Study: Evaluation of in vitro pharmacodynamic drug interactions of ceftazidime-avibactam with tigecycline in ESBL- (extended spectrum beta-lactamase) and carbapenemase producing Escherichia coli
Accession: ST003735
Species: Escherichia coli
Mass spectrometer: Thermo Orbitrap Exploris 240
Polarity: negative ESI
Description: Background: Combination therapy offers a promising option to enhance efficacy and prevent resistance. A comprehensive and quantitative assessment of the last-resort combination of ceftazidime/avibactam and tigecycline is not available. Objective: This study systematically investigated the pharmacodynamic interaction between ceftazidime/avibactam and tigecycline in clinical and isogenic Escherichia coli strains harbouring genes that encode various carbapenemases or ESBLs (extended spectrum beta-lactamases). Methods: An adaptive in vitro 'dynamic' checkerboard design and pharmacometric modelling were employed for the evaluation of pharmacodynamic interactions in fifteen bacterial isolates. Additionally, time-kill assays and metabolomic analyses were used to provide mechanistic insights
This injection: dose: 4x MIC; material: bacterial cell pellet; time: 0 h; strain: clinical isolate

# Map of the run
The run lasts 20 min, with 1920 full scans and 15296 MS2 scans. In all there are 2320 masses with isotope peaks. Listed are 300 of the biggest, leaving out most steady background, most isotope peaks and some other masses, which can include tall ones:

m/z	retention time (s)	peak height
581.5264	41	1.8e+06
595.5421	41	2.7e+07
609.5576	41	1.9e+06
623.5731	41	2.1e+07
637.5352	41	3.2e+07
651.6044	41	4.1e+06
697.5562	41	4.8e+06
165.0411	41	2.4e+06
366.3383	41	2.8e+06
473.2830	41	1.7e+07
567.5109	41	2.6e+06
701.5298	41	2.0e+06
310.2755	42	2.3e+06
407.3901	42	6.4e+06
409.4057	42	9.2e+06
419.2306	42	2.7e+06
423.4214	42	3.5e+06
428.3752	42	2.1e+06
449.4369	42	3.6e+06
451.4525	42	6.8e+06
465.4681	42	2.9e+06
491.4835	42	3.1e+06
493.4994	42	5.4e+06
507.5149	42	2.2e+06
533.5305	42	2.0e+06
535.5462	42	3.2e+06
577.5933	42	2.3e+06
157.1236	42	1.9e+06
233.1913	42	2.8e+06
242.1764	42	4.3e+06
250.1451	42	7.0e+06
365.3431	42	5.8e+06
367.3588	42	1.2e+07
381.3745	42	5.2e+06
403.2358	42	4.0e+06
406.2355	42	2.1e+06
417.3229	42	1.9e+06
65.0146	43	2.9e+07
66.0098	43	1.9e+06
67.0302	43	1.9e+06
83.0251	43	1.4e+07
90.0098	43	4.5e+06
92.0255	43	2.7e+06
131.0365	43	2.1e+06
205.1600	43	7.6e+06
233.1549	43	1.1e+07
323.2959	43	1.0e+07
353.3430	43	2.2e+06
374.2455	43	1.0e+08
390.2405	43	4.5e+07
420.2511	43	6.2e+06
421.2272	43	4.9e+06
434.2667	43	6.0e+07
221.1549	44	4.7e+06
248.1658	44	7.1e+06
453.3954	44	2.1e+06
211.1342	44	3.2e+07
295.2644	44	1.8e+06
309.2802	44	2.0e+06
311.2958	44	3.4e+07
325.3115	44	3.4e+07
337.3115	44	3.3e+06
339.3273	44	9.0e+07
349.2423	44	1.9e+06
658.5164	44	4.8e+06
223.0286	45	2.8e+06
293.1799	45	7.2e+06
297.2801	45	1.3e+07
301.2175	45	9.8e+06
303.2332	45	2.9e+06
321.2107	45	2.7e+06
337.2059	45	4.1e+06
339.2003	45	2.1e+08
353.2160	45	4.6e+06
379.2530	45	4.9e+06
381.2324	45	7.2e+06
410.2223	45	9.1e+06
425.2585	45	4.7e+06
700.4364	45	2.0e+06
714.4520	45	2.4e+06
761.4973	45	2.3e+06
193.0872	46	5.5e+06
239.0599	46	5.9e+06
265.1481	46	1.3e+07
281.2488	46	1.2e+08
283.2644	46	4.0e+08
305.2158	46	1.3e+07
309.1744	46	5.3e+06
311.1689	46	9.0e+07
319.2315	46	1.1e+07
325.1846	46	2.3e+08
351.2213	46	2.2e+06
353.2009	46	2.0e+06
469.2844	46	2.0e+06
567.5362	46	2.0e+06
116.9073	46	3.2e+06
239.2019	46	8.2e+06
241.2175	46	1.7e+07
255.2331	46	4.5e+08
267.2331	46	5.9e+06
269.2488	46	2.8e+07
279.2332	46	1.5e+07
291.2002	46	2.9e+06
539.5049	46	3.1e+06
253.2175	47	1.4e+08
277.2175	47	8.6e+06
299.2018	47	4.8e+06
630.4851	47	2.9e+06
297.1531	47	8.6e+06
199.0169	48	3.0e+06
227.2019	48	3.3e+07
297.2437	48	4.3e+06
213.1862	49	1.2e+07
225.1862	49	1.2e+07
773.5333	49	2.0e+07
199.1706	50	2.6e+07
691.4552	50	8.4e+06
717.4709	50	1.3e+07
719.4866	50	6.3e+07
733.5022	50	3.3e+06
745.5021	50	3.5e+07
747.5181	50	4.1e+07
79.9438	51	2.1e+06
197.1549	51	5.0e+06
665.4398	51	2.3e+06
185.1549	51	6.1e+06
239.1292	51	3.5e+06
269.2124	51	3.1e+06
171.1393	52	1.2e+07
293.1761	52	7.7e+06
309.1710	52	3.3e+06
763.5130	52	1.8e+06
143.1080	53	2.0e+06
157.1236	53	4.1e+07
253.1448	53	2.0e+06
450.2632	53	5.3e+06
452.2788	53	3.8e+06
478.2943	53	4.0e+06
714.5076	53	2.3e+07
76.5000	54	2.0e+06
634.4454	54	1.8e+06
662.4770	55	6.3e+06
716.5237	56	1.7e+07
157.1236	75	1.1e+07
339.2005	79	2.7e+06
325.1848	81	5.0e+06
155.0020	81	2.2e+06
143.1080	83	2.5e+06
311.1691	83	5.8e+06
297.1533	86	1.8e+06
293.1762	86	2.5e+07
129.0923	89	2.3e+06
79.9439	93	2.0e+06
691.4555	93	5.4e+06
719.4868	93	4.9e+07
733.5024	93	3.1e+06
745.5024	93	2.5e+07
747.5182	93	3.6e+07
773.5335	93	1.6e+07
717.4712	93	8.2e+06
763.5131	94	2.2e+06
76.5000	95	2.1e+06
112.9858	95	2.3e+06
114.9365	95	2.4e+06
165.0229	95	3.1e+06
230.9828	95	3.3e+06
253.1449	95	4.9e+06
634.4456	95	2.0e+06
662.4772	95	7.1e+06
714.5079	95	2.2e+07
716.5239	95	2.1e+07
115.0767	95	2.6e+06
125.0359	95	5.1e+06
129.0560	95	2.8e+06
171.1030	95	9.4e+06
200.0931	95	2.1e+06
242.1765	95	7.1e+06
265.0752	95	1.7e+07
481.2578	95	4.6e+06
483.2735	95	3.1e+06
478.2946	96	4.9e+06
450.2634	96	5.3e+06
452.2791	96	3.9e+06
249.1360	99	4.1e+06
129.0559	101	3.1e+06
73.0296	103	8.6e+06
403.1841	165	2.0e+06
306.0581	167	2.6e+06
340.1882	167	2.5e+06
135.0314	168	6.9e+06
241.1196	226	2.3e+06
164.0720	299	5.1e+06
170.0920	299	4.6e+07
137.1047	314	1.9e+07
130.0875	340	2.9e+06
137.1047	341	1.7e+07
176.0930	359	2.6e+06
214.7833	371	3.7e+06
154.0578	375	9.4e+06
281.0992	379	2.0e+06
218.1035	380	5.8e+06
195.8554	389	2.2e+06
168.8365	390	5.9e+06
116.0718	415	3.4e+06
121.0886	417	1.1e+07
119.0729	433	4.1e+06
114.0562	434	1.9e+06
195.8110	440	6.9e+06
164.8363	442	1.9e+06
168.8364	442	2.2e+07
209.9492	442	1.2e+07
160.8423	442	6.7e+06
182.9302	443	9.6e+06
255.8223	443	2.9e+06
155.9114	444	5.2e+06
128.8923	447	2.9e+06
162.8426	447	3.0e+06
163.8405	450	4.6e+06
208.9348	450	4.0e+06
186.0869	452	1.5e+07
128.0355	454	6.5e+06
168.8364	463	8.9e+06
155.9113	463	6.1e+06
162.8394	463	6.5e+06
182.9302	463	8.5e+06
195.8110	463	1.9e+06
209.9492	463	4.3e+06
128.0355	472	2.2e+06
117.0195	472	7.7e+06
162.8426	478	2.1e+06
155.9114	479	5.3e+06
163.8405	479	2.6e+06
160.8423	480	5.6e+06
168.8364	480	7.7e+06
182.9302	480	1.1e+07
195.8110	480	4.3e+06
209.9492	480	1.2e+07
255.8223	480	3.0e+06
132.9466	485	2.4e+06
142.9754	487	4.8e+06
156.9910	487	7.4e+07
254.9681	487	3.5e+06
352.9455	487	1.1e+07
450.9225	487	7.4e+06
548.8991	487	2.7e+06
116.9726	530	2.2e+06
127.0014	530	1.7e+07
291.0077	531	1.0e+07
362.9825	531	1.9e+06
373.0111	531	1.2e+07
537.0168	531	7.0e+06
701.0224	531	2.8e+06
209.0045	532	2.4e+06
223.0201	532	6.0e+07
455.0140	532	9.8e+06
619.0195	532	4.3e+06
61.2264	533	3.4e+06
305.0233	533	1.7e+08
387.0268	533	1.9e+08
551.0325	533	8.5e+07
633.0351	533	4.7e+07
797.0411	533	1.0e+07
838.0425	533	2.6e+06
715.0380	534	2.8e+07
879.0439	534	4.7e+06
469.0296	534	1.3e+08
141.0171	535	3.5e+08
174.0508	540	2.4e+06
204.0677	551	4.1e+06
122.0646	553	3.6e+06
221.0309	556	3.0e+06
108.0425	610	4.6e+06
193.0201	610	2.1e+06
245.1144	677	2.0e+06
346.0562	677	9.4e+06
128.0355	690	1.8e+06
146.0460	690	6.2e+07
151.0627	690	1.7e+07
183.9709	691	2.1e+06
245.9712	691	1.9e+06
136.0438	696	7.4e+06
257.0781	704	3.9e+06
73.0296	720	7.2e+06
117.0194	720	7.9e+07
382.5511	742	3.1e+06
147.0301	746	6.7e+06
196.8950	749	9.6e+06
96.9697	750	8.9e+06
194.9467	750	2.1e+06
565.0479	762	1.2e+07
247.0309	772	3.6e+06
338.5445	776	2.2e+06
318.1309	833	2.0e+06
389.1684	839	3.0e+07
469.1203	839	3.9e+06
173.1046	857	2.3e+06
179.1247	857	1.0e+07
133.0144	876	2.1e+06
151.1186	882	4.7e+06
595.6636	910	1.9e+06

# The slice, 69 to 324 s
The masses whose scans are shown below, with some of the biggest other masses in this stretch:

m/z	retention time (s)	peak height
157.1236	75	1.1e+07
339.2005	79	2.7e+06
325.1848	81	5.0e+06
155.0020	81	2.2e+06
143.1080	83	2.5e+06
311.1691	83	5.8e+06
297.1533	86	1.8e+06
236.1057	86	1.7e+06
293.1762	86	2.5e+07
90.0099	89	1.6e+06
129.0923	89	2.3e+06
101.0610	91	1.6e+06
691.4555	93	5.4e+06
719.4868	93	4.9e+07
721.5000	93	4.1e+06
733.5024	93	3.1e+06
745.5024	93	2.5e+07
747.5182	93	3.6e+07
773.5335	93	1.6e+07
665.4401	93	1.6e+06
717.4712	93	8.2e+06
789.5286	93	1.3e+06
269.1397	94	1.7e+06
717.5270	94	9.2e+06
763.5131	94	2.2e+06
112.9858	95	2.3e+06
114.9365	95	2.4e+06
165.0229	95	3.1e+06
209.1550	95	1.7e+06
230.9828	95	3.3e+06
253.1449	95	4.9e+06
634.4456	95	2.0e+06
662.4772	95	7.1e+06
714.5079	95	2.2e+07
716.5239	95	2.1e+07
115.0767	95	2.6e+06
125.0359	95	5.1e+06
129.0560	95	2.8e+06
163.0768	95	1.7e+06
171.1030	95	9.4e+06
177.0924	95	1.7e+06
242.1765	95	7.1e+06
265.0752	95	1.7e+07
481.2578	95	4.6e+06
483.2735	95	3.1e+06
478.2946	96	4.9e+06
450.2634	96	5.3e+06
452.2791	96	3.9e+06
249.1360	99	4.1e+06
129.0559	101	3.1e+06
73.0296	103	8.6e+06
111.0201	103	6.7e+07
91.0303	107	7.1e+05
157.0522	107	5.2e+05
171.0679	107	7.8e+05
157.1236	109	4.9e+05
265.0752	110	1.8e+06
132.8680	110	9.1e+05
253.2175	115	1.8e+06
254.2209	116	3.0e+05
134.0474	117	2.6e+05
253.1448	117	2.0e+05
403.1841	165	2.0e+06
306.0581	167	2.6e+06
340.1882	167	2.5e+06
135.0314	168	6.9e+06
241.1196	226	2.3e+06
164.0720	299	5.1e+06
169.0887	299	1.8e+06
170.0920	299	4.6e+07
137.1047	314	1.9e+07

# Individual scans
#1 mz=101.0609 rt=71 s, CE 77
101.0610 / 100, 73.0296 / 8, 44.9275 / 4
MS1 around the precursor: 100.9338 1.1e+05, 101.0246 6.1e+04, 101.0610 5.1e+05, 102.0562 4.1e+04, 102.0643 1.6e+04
C5H9O2-; most likely C5H10O2 as [M-H]-. No structure assigned. A better scan would help confirm this. Estimated probability 0.90.
Chance of each structure for C5H10O2 [M-H]-:
Ethyl propionate, CCOC(=O)CC (0.38)
2-methylbutanoate, CCC(C)C(=O)O (0.05)
Propyl acetate, CCCOC(C)=O (0.04)
Butyl formate, CCCCOC=O (0.03)
not listed (0.50)
Peaks:
73.0296 C3H5O2- loss of C2H4
101.0610 precursor

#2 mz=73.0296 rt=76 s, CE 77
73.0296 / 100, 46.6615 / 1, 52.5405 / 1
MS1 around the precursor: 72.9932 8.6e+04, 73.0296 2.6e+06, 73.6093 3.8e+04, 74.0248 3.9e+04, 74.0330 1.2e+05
The ion is C3H5O2-. A better scan would help confirm this.

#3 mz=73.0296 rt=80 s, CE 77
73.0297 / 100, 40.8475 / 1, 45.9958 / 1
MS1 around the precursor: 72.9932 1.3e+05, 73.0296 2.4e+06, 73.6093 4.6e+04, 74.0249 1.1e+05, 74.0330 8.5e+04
The ion is C3H5O2-. A better scan would help confirm this.

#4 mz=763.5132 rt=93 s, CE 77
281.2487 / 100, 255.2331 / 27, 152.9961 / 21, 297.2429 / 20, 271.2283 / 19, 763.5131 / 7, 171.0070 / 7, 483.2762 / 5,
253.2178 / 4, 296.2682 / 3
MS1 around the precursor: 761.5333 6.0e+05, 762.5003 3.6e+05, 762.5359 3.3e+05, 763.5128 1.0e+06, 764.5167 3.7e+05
Ion formula probably C40H76O11P-.
Peaks:
152.9961 C3H6O5P-
171.0070 C3H8O6P-
255.2331 C16H31O2-
271.2283 C16H31O3-
281.2487 C18H33O2-
297.2429 C18H33O3-
763.5131 precursor

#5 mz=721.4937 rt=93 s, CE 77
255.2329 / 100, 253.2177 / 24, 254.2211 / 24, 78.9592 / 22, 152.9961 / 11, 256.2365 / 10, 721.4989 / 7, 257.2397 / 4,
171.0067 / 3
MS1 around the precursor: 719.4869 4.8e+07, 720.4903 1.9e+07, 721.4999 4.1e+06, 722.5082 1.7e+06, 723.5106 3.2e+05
Ion formula probably C38H72O10P-.

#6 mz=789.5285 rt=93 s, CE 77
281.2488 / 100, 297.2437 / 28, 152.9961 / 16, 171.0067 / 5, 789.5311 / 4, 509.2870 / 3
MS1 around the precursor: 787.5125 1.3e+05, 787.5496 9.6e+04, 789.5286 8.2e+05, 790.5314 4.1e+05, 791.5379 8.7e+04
C42H78O11P-; most likely C42H79O11P as [M-H]-. No structure assigned. Estimated probability 0.89.
Peaks:
152.9961 C3H6O5P-
171.0067 C3H8O6P-
281.2488 C18H33O2-
297.2437 C18H33O3-
789.5311 precursor

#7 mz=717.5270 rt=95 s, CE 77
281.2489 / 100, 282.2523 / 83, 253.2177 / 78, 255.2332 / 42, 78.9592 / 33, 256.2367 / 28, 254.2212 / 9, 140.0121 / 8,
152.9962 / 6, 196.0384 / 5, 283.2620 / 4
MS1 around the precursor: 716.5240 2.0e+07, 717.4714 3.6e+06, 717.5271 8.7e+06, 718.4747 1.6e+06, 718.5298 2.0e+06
Probably PE 34:1, C39H76NO8P, as [M-H]-. What was isolated is the M+1 isotope of that ion. Estimated probability 0.79.

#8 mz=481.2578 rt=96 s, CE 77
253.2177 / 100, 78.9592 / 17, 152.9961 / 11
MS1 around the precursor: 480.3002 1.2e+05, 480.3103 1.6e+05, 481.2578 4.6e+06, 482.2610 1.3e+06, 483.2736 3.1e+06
Probably LPG 16:1, C22H43O9P, as [M-H]-. Estimated probability 0.86.
Peaks:
78.9592 O3P-
152.9961 C3H6O5P-
253.2177 C16H29O2-

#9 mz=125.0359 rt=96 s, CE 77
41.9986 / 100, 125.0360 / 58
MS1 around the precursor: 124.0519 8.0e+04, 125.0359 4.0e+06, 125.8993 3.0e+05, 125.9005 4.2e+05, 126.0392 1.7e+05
The ion is C5H5N2O2-. A better scan would help confirm this. Estimated probability 0.97.
Chance of each structure for C5H6N2O2 [M-H]-:
Thymine, Cc1cnc(O)nc1O (0.14)
not listed (0.86)
Peaks:
41.9986 CNO- loss of C4H5NO
125.0360 precursor

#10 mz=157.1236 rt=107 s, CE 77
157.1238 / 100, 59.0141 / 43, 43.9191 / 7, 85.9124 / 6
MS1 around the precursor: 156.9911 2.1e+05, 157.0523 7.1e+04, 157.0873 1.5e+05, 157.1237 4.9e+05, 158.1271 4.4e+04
C9H17O2-; most likely C9H18O2 as [M-H]-. No structure assigned. Estimated probability 0.83.
Chance of each structure for C9H18O2 [M-H]-:
Heptyl acetate, CCCCCCCOC(C)=O (0.28)
not listed (0.72)
Peaks:
59.0141 C2H3O2- loss of C7H14
157.1238 precursor

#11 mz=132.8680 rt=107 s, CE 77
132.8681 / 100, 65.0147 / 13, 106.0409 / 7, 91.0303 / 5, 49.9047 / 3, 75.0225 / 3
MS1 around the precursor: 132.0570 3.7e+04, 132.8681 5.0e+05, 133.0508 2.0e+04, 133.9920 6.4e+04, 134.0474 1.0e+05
Unknown.

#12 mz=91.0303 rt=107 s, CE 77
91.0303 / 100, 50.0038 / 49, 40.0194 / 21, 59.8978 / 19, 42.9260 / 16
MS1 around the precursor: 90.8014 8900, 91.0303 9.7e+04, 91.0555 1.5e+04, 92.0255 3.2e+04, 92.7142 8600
The ion is C5H3N2-.

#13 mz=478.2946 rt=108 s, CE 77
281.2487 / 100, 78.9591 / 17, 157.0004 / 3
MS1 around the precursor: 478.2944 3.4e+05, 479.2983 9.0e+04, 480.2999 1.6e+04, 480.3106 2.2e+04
C23H45NO7P-; most likely C23H46NO7P as [M-H]-. No structure assigned. Estimated probability 0.99. Class: Glycerophospholipids.
Peaks:
78.9591 O3P-
281.2487 C18H33O2-

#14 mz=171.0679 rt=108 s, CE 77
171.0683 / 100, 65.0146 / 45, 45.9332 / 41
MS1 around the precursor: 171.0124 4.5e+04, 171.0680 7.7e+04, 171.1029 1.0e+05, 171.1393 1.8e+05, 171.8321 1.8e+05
C9H7N4-; most likely C9H8N4 as [M-H]-. No structure assigned. A better scan would help confirm this. Estimated probability 0.88. The spectrum may be mixed.
Chance of each structure for C9H8N4 [M-H]-:
2-ethylpropane-1,1,3,3-tetracarbonitrile, CCC(C(C#N)C#N)C(C#N)C#N (0.28)
2,2-dimethylpropane-1,1,3,3-tetracarbonitrile, CC(C)(C(C#N)C#N)C(C#N)C#N (0.20)
2-amino-4,6-dimethylpyridine-3,5-dicarbonitrile, Cc1nc(N)c(C#N)c(C)c1C#N (0.08)
4-amino-2-methylpenta-1,3-diene-1,1,3-tricarbonitrile, CC(N)=C(C#N)C(C)=C(C#N)C#N (0.03)
not listed (0.41)
Peaks:
65.0146 C3HN2-
171.0683 precursor

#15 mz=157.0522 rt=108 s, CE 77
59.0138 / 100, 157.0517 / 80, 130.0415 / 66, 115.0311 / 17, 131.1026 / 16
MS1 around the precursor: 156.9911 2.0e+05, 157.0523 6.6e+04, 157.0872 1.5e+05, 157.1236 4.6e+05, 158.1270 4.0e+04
C8H5N4-; most likely C8H6N4 as [M-H]-. No structure assigned. The spectrum may be mixed.

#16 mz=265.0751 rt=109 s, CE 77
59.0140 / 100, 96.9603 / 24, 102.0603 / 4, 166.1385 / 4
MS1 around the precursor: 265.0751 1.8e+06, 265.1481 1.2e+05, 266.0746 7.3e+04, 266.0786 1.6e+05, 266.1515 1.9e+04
Ion formula probably C10H17O6S-. Estimated probability 0.86.
Peaks:
59.0140 C2H3O2-
96.9603 HO4S-

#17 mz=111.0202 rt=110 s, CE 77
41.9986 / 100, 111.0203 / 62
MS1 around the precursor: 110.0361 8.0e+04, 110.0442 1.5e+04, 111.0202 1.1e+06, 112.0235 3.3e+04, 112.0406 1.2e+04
The ion is C4H3N2O2-. A better scan would help confirm this. Estimated probability 0.98.
Peaks:
41.9986 CNO- loss of C3H3NO
111.0203 precursor

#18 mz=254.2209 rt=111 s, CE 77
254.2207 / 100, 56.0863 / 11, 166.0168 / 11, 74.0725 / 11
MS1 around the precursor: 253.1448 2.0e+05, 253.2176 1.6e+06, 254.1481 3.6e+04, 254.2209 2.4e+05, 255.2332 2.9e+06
Ion formula probably C16H29O2-. What was isolated is the M+1 isotope of that ion.

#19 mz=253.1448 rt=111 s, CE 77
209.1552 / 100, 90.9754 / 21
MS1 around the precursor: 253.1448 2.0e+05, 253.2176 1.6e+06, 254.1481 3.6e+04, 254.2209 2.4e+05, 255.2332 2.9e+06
C14H21O4-; most likely C14H22O4 as [M-H]-. No structure assigned. A better scan would help confirm this. Estimated probability 0.73. The spectrum may be mixed.
Chance of each structure for C14H22O4 [M-H]-:
C=C1C(=O)OC(CCCCCCCC)C1C(=O)O (0.32)
not listed (0.68)
Peaks:
209.1552 C13H21O2- loss of CO2

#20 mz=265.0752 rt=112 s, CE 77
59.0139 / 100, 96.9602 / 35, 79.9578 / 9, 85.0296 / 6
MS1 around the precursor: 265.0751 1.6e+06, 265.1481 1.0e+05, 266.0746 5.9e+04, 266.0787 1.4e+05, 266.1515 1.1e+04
C10H17O6S-; most likely C10H18O6S as [M-H]-. No structure assigned. A better scan would help confirm this. Estimated probability 0.71.
Peaks:
59.0139 C2H3O2-
85.0296 C4H5O2-
96.9602 HO4S-

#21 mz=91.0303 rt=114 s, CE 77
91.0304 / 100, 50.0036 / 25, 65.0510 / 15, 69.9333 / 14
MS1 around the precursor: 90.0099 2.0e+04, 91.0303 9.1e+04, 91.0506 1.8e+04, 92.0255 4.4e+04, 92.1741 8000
C5H3N2-; most likely C5H4N2 as [M-H]-. No structure assigned.

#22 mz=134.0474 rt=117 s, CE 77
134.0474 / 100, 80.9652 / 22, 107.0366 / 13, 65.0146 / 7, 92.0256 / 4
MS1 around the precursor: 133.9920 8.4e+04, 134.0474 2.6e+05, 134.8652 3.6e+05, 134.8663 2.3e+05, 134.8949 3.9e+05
The ion is C5H4N5-. Estimated probability 1.00.
Peaks:
65.0146 C3HN2- loss of C2H3N3
92.0256 C4H2N3- loss of CH2N2
107.0366 C4H3N4- loss of HCN
134.0474 precursor

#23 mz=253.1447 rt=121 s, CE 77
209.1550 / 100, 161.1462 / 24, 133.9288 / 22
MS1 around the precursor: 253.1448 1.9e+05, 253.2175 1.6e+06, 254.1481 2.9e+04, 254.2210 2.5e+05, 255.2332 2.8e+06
C14H21O4-; most likely C14H22O4 as [M-H]-. No structure assigned. Estimated probability 0.78. The spectrum may be mixed.
Chance of each structure for C14H22O4 [M-H]-:
C=C1C(=O)OC(CCCCCCCC)C1C(=O)O (0.36)
4-methyl-2-octyl-5-oxo-2H-furan-3-carboxylic acid, CCCCCCCCC1OC(=O)C(C)=C1C(=O)O (0.03)
not listed (0.61)
Peaks:
209.1550 C13H21O2- loss of CO2

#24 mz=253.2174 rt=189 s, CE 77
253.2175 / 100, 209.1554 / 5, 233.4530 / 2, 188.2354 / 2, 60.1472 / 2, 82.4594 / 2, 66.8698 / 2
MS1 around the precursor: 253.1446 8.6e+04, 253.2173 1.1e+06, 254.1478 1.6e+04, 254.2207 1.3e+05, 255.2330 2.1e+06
The ion is C16H29O2-. A better scan would help confirm this.

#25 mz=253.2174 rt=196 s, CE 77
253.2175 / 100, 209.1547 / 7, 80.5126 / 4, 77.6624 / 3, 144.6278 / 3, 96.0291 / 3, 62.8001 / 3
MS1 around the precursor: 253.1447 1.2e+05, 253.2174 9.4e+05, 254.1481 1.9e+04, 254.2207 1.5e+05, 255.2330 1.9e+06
The ion is C16H29O2-. A better scan would help confirm this.

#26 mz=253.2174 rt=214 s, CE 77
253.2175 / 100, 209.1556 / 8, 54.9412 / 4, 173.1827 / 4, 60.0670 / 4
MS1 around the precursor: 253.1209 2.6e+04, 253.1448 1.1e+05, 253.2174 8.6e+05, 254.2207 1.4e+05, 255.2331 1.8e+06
The ion is C16H29O2-. Possibly formed in the source.

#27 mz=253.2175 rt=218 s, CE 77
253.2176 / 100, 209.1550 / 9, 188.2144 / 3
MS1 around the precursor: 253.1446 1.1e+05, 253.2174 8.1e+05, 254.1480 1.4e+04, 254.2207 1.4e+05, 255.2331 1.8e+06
C16H29O2-; most likely C16H30O2 as [M-H]-. No structure assigned. A better scan would help confirm this. Estimated probability 0.73.
Peaks:
209.1550 C13H21O2- loss of C3H8
253.2176 precursor

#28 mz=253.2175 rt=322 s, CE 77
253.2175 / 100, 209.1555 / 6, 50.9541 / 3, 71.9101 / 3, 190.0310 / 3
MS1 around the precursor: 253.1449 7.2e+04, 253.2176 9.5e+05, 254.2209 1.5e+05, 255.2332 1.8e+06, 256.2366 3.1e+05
C16H29O2-; most likely C16H30O2 as [M-H]-. No structure assigned.

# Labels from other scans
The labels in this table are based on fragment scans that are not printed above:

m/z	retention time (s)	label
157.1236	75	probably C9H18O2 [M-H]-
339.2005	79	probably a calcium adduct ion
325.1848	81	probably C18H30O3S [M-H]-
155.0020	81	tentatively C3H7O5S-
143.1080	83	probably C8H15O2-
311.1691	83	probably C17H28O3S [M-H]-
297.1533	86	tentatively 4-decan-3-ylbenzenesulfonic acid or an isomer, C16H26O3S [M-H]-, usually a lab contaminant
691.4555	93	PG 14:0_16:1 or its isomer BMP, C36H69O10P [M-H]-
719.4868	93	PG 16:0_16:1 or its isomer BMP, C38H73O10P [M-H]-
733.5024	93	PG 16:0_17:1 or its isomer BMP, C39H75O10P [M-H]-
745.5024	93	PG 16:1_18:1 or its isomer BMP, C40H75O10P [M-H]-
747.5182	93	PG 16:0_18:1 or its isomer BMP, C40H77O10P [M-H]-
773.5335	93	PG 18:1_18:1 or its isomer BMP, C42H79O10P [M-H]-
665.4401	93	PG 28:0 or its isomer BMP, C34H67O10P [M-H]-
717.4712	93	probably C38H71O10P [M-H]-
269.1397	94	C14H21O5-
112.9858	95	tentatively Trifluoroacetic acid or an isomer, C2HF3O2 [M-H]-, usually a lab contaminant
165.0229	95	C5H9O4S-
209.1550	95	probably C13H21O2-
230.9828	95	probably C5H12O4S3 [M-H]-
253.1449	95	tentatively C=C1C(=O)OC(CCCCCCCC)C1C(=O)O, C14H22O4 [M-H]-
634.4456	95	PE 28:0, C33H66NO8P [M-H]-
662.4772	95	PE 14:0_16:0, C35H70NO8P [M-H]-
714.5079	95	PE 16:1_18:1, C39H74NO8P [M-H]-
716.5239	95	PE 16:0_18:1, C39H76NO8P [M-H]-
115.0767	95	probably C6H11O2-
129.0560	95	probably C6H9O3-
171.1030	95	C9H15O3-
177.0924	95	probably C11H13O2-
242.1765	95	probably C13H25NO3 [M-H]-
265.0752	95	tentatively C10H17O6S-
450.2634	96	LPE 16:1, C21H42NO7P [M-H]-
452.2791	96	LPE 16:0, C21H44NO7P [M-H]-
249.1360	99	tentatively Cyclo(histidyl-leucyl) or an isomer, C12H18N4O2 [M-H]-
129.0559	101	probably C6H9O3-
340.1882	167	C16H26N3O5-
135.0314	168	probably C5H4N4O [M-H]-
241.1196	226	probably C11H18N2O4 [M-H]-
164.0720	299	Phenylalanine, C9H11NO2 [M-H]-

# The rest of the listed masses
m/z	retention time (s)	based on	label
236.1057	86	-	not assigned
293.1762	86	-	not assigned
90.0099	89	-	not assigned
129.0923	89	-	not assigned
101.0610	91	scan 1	probably C5H10O2 [M-H]-
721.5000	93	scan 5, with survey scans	probably an isotope peak of 719.4868
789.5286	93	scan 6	probably C42H79O11P [M-H]-
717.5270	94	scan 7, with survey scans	probably an isotope peak of 716.5239
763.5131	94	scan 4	tentatively C40H76O11P-
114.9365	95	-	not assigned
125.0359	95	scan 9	probably C5H5N2O2-
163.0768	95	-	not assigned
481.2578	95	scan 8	likely LPG 16:1, C22H43O9P [M-H]-
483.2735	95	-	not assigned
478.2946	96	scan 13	probably C23H46NO7P [M-H]-
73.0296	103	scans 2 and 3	probably C3H5O2-
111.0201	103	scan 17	probably C4H3N2O2-
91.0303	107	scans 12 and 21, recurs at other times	probably C5H4N2 [M-H]- (perhaps background, or a peak's tail)
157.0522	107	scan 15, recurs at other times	probably C8H6N4 [M-H]- (the spectrum may be mixed) (perhaps background, or a peak's tail)
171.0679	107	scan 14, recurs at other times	probably C9H8N4 [M-H]- (the spectrum may be mixed) (perhaps background, or a peak's tail)
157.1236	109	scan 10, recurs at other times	probably C9H18O2 [M-H]- (perhaps background, or a peak's tail)
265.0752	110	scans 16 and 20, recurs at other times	probably C10H18O6S [M-H]- (perhaps background, or a peak's tail)
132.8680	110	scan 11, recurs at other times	not assigned (perhaps background, or a peak's tail)
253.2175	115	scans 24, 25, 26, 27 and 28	probably C16H30O2 [M-H]-
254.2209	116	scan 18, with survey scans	probably an isotope peak of 253.2175
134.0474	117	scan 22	C5H4N5-
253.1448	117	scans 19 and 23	probably C14H22O4 [M-H]- (the spectrum may be mixed)
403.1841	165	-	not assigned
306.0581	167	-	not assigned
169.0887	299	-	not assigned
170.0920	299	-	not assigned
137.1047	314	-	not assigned